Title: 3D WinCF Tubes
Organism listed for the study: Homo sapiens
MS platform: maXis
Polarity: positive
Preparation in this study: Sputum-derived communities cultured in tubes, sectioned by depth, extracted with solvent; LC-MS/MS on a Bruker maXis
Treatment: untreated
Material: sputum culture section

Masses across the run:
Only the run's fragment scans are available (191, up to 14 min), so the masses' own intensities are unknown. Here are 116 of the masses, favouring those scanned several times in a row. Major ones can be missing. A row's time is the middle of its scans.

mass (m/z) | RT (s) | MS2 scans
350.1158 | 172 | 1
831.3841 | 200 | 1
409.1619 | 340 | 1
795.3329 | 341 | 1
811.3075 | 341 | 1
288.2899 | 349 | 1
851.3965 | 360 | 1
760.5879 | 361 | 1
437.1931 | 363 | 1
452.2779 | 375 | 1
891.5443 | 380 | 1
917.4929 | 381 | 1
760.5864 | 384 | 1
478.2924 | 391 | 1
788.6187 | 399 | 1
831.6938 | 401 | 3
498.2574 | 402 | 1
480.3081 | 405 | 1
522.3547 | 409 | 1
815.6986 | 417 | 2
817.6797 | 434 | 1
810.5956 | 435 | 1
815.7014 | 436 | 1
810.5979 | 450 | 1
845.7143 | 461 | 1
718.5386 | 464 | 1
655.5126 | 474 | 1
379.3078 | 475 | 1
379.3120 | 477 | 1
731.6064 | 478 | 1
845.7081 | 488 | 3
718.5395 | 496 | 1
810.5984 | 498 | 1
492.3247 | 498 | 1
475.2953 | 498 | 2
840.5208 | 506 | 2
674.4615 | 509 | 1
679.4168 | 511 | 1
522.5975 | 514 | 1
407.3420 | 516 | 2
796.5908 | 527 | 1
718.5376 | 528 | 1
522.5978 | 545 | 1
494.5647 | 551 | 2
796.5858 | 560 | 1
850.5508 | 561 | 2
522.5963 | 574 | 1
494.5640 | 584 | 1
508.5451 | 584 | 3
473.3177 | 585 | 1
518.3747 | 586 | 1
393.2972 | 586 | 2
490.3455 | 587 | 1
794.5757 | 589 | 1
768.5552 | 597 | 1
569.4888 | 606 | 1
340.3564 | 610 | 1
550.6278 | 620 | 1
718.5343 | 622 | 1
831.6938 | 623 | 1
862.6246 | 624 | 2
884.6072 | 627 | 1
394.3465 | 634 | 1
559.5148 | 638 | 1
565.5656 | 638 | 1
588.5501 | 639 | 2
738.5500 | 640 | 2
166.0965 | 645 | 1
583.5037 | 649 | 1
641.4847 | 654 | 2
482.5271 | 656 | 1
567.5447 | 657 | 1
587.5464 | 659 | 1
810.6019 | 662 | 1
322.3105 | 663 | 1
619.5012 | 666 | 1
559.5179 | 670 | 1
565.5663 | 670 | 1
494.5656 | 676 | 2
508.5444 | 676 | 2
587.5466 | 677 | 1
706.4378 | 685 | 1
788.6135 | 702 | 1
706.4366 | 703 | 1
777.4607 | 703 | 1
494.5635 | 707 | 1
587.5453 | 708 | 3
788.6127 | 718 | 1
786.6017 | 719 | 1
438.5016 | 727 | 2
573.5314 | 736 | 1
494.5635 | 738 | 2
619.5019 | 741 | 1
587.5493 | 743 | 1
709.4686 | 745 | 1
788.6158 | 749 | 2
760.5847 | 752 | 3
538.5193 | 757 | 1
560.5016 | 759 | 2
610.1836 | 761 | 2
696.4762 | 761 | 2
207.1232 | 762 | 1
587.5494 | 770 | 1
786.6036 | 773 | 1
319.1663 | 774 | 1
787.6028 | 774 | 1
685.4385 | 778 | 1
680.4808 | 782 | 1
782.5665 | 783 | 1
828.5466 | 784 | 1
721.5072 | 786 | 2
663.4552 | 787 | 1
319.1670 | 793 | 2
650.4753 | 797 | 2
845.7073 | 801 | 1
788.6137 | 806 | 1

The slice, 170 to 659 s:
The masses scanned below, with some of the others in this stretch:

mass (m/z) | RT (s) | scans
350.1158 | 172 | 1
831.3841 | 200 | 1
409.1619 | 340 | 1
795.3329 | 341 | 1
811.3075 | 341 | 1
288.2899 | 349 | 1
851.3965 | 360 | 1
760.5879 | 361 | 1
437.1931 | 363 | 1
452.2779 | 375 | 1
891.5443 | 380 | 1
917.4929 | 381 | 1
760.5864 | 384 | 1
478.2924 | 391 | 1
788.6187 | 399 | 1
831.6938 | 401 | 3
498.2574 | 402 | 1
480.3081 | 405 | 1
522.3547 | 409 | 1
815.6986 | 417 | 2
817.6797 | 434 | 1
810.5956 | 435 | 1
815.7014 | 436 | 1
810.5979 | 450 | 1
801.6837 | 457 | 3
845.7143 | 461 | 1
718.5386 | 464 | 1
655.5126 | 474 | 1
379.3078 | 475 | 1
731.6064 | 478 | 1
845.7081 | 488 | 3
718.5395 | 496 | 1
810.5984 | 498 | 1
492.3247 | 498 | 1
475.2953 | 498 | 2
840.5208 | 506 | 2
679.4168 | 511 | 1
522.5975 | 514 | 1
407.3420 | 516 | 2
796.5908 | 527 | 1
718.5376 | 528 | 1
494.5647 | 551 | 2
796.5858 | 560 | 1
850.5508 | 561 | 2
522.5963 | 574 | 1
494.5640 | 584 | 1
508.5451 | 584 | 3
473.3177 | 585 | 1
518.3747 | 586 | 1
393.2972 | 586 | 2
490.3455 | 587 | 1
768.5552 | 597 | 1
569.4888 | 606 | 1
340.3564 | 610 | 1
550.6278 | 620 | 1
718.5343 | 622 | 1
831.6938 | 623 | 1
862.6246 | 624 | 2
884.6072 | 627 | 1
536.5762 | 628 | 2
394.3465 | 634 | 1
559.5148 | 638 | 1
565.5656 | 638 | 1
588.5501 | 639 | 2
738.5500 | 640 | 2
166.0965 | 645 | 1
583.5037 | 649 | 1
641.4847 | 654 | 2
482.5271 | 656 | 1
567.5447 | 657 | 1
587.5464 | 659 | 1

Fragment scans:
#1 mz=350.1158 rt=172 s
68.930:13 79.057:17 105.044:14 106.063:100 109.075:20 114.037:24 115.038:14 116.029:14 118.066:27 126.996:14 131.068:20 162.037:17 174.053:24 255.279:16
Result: [M+H]+ of C16H19N3O4S; probably Ampicillin, CC1(C)SC2C(NC(=O)C(N)c3ccccc3)C(=O)N2C1C(=O)O or a near isomer.

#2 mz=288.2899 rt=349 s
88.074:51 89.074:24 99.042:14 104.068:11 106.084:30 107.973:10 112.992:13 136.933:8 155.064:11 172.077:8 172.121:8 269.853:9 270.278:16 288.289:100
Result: Losses from the precursor: H2O to 270.278. Ion formula C17H38NO2+; adduct and structure open. Some main peaks are unassigned, so the spectrum may be mixed.

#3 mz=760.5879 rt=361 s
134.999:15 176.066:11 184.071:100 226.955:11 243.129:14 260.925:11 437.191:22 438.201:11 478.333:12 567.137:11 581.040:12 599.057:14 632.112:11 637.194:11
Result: phosphatidylcholine; PC 34:1; C42H82NO8P; [M+H]+. Sum composition; the individual chains are not resolved.

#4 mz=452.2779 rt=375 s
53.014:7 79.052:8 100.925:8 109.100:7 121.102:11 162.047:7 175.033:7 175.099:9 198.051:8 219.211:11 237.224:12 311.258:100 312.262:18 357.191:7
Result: Fragments are those of a lysophosphatidylethanolamine. Mass fits LPE 16:1, C21H42NO7P, as [M+H]+. Double-bond position and branching are not determined.

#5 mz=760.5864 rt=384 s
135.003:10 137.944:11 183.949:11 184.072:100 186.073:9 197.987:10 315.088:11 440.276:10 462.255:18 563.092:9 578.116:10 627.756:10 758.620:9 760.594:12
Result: phosphatidylcholine; PC 34:1; C42H82NO8P; [M+H]+.

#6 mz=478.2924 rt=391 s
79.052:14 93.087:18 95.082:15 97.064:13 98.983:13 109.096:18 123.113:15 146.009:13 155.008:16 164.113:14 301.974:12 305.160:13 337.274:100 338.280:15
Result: Fragments are those of a lysophosphatidylethanolamine. Mass fits LPE 18:2, C23H44NO7P, as [M+H]+. The chain is known only by its carbons and double bonds.

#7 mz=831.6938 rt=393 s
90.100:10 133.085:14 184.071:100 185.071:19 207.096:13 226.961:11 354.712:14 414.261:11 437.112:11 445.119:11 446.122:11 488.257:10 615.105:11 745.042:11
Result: A weak lead: SM 42:0;O4, C47H97N2O8P, [M+H-H2O]+.

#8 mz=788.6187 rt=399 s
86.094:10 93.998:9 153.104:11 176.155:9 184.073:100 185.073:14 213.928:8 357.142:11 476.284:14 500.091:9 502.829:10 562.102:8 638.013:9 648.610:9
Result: PC 36:1, C44H86NO8P, [M+H]+; phosphatidylcholine by its class-specific fragments. Only the total of carbons and double bonds is known.

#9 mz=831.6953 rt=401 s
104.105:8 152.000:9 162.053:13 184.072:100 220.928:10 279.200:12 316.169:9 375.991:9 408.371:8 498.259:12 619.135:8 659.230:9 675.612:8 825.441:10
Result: Probably SM 42:1;O3, C47H95N2O7P, as [M+H]+.

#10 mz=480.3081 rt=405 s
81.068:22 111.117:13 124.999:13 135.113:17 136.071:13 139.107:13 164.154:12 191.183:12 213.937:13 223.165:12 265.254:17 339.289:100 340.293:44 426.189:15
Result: [M+H]+ of LPE 18:1, C23H46NO7P (rule-based lipid annotation).

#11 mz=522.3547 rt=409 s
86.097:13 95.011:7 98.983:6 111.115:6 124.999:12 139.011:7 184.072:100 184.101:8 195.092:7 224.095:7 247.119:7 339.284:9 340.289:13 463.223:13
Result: Assigned product ions: 124.999 C2H6O4P+, 98.983 H4O4P+, 86.097 C5H12N+. Ion formula C26H53NO7P+; adduct and structure open. Class: Glycerophospholipids.

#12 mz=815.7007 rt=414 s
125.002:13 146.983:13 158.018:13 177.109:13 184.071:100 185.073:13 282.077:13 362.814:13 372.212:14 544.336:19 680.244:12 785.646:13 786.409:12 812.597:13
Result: Probably SM 42:1;O2, C47H95N2O6P, as [M+H]+.

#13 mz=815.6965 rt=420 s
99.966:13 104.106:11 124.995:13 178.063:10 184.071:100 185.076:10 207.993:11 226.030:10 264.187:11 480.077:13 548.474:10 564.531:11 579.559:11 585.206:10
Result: sphingomyelin; SM 42:1;O2; C47H95N2O6P; [M+H]+.

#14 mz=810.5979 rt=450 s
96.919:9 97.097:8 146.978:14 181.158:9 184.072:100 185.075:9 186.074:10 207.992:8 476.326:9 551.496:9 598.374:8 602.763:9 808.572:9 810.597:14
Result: Fragment formulas: 476.326 C28H47NO3P+, 181.158 C12H21O+. Probably PC 38:4, C46H84NO8P, as [M+H]+.

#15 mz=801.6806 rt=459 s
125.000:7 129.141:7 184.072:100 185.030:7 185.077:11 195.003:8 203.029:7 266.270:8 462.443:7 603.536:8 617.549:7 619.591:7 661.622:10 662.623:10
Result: [M+H]+ of SM 41:1;O2, C46H93N2O6P (rule-based lipid annotation).

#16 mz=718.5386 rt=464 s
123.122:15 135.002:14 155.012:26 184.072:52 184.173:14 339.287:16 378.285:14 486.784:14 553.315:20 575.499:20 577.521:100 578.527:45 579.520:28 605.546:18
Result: Fragment formulas: 577.521 C37H69O4+, 575.499 C37H67O4+, 339.287 C21H39O3+. Ion formula C39H77NO8P+; adduct and structure open. Class: Glycerophospholipids.

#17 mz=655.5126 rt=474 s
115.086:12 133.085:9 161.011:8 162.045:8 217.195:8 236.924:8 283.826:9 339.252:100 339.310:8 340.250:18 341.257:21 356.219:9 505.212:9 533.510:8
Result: Small ions: 115.086 C5H11N2O+.

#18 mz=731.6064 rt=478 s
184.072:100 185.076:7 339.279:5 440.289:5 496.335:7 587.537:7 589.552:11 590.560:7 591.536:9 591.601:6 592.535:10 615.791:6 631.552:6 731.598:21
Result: Fragment formulas: 631.552 C36H76N2O4P+, 590.560 C35H77NO3P+. sphingomyelin; SM 36:1;O2; C41H83N2O6P; [M+H]+. Only the total of carbons and double bonds is known.

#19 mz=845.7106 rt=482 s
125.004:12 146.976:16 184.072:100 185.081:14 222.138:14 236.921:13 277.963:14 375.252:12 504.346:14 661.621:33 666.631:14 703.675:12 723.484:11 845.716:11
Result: A weak lead: PC O-40:2, C48H94NO7P, [M+NH4]+.

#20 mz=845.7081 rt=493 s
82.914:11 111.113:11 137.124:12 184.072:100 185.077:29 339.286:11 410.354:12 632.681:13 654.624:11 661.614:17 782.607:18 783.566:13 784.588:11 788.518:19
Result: Peaks explained: 661.614 C43H81O4+, 339.286 C21H39O3+. Probably PC O-40:2, C48H94NO7P, as [M+NH4]+.

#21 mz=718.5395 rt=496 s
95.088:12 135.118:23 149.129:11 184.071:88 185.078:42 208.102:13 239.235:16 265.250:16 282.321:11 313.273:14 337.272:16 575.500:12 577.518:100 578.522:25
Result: Fragment formulas: 577.518 C37H69O4+, 337.272 C21H37O3+, 265.250 C18H33O+. Ion formula C39H77NO8P+; adduct and structure open. Class: Glycerophospholipids.

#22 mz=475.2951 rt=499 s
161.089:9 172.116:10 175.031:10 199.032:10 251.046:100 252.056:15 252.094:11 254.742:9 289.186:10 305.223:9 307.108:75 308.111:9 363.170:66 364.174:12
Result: Best ion formula, uncertain: C28H44O4P+. This scan alone may not settle the call.
Ranked candidates for C28H43O4P [M+H]+: CC(C)(C)CC(C)(C)c1ccc(OP(=O)(O)Oc2ccc(C(C)(C)CC(C)(C)C)cc2)cc1, p=15%; bis(2,4-ditert-butylphenyl) hydrogen phosphate, CC(C)(C)c1ccc(OP(=O)(O)Oc2ccc(C(C)(C)C)cc2C(C)(C)C)c(C(C)(C)C)c1, p=6%; bis(4-octylphenyl) hydrogen phosphate, CCCCCCCCc1ccc(OP(=O)(O)Oc2ccc(CCCCCCCC)cc2)cc1, p=4%; not listed, p=75%

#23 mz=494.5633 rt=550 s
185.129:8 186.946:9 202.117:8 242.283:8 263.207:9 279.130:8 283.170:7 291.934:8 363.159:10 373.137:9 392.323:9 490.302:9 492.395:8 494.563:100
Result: Best ion formula, uncertain: C34H72N+. This scan alone may not settle the call.

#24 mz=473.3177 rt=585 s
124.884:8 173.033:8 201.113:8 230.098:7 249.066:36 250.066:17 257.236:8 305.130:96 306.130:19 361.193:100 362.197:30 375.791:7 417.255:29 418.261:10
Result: C29H46O3P+; most likely C29H45O3P as [M+H]+. No structure assigned. Class: Benzene and substituted derivatives.
Ranked candidates for C29H45O3P [M+H]+: CC(C)(C)c1ccc(OP(C)(=O)Oc2ccc(C(C)(C)C)cc2C(C)(C)C)c(C(C)(C)C)c1, p=25%; bis(2,4-ditert-butylphenyl) methyl phosphite, COP(Oc1ccc(C(C)(C)C)cc1C(C)(C)C)Oc1ccc(C(C)(C)C)cc1C(C)(C)C, p=14%; Cc1cc(C(C)(C)C)c(OP(O)Oc2ccc(C(C)(C)C)cc2C(C)(C)C)c(C(C)(C)C)c1, p=11%; not listed, p=50%

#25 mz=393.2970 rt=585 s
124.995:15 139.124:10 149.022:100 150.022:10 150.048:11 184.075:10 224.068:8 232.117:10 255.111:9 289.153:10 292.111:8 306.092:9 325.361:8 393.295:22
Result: Best ion formula, uncertain: C22H42NaO4+. This scan alone may not settle the call.

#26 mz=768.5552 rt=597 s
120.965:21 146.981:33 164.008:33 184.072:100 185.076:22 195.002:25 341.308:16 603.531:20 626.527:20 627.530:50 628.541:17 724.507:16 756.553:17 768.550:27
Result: Ion formula C43H79NO8P+; adduct and structure open. Class: Glycerophospholipids.

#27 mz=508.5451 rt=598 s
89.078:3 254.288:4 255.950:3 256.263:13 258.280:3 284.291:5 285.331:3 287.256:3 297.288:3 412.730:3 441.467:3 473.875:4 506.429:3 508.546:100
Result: Best ion formula, uncertain: C34H70NO+.

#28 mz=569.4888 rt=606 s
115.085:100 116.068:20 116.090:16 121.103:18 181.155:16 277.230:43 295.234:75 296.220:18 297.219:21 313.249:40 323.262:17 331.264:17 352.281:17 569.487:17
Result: Assigned product ions: 313.249 C17H33N2O3+, 297.219 C21H29O+, 296.220 C17H30NO3+, 115.085 C5H11N2O+. Best ion formula, uncertain: C33H65N2O5+.

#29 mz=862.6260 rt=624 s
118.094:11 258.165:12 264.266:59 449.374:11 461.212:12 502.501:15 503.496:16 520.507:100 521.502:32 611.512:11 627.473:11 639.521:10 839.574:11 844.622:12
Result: Assigned product ions: 639.521 C38H71O7+, 520.507 C34H66NO2+, 449.374 C32H49O+, 264.266 C18H34N+. Probably Hex2Cer 34:1;O2, C46H87NO13, as [M+H]+.

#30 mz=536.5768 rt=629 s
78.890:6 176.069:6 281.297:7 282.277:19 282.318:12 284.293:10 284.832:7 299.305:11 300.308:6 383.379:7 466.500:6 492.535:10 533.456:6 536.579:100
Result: Best ion formula, uncertain: C36H74NO+. This scan alone may not settle the call.

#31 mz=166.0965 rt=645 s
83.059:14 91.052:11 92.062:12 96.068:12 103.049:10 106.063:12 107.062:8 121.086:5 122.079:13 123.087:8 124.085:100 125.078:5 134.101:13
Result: Losses from the precursor: C2H2O to 124.085. Small ions: 121.086 C5H13O3+. Ranked ion formulas (unconfirmed): C8H12N3O+, score 0.13.

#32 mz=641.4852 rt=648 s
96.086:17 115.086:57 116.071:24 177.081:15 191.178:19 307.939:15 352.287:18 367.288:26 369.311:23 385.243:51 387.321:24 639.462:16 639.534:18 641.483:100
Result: Small ions: 116.071 C5H10NO2+, 115.086 C5H11N2O+.

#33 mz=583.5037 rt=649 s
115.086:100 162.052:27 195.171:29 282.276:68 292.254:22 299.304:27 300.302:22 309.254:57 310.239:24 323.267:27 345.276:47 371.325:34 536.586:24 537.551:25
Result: Small ions: 115.086 C5H11N2O+. Ranked ion formulas (unconfirmed): C34H67N2O5+, score 0.23.

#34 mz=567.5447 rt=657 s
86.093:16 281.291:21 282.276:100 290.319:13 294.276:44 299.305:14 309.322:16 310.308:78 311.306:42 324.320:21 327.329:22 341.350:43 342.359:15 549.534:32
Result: Formula C35H70N2O3 ([M+H]+), rings plus double bonds: 2. No structure assigned.

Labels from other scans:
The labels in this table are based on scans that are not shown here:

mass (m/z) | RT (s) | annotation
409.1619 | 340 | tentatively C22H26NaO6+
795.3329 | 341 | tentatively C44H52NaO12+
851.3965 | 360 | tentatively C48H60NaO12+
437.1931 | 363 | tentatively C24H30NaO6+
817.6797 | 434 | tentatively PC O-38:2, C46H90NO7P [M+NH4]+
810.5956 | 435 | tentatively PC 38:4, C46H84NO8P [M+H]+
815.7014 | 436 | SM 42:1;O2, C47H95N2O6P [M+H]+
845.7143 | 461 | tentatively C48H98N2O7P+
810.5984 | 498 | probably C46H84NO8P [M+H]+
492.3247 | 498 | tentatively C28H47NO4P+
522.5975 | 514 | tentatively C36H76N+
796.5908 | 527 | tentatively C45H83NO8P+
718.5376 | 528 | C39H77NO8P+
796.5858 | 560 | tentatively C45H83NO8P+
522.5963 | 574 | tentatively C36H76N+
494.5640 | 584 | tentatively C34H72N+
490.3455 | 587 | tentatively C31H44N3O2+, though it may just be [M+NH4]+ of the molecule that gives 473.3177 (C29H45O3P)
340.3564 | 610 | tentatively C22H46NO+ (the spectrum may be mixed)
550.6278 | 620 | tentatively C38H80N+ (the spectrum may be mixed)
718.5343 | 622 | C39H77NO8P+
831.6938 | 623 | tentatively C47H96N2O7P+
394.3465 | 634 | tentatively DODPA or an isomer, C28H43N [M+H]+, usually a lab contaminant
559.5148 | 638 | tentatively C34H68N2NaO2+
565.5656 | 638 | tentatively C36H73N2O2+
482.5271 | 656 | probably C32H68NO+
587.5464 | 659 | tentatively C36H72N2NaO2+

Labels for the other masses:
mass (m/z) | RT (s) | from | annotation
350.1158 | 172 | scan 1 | likely Ampicillin or an isomer, C16H19N3O4S [M+H]+
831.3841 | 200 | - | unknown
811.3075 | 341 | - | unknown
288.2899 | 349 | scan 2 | probably C17H38NO2+ (the spectrum may be mixed)
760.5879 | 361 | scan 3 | PC 34:1, C42H82NO8P [M+H]+
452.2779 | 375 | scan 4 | LPE 16:1, C21H42NO7P [M+H]+
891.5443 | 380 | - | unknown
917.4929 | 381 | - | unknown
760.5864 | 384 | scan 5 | PC 34:1, C42H82NO8P [M+H]+
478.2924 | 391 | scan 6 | LPE 18:2, C23H44NO7P [M+H]+
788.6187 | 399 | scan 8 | PC 36:1, C44H86NO8P [M+H]+
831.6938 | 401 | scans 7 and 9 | likely SM 42:1;O3, C47H95N2O7P [M+H]+
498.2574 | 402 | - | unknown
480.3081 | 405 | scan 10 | LPE 18:1, C23H46NO7P [M+H]+
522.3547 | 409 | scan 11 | C26H53NO7P+
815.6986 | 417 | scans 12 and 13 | likely SM 42:1;O2, C47H95N2O6P [M+H]+
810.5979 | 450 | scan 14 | likely PC 38:4, C46H84NO8P [M+H]+
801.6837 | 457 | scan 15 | SM 41:1;O2, C46H93N2O6P [M+H]+
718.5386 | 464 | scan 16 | C39H77NO8P+
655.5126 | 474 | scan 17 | unknown
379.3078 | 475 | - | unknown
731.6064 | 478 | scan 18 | SM 36:1;O2, C41H83N2O6P [M+H]+
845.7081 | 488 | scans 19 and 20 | likely PC O-40:2, C48H94NO7P [M+NH4]+
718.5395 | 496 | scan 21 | C39H77NO8P+
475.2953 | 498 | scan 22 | tentatively C28H44O4P+
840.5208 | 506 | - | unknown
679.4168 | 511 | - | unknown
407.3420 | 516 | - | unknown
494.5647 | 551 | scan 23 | tentatively C34H72N+
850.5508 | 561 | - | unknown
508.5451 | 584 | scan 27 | tentatively C34H70NO+
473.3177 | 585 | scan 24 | probably C29H45O3P [M+H]+
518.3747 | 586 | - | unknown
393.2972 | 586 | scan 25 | tentatively C22H42NaO4+
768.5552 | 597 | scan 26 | C43H79NO8P+
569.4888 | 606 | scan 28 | tentatively C33H65N2O5+
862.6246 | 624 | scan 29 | likely Hex2Cer 34:1;O2, C46H87NO13 [M+H]+
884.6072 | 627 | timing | probably [M+Na]+ of the molecule that gives 862.6246 (likely Hex2Cer 34:1;O2)
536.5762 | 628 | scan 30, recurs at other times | tentatively C36H74NO+ (perhaps background, or a peak's tail)
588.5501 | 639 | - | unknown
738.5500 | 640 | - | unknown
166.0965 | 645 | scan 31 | unknown
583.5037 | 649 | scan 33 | unknown
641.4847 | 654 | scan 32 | unknown
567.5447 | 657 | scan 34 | probably C35H70N2O3 [M+H]+

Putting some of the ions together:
- At 624 s, 2 masses probably come from one molecule, likely Hex2Cer 34:1;O2 (C46H87NO13): 862.6246 [M+H]+ and 884.6072 [M+Na]+.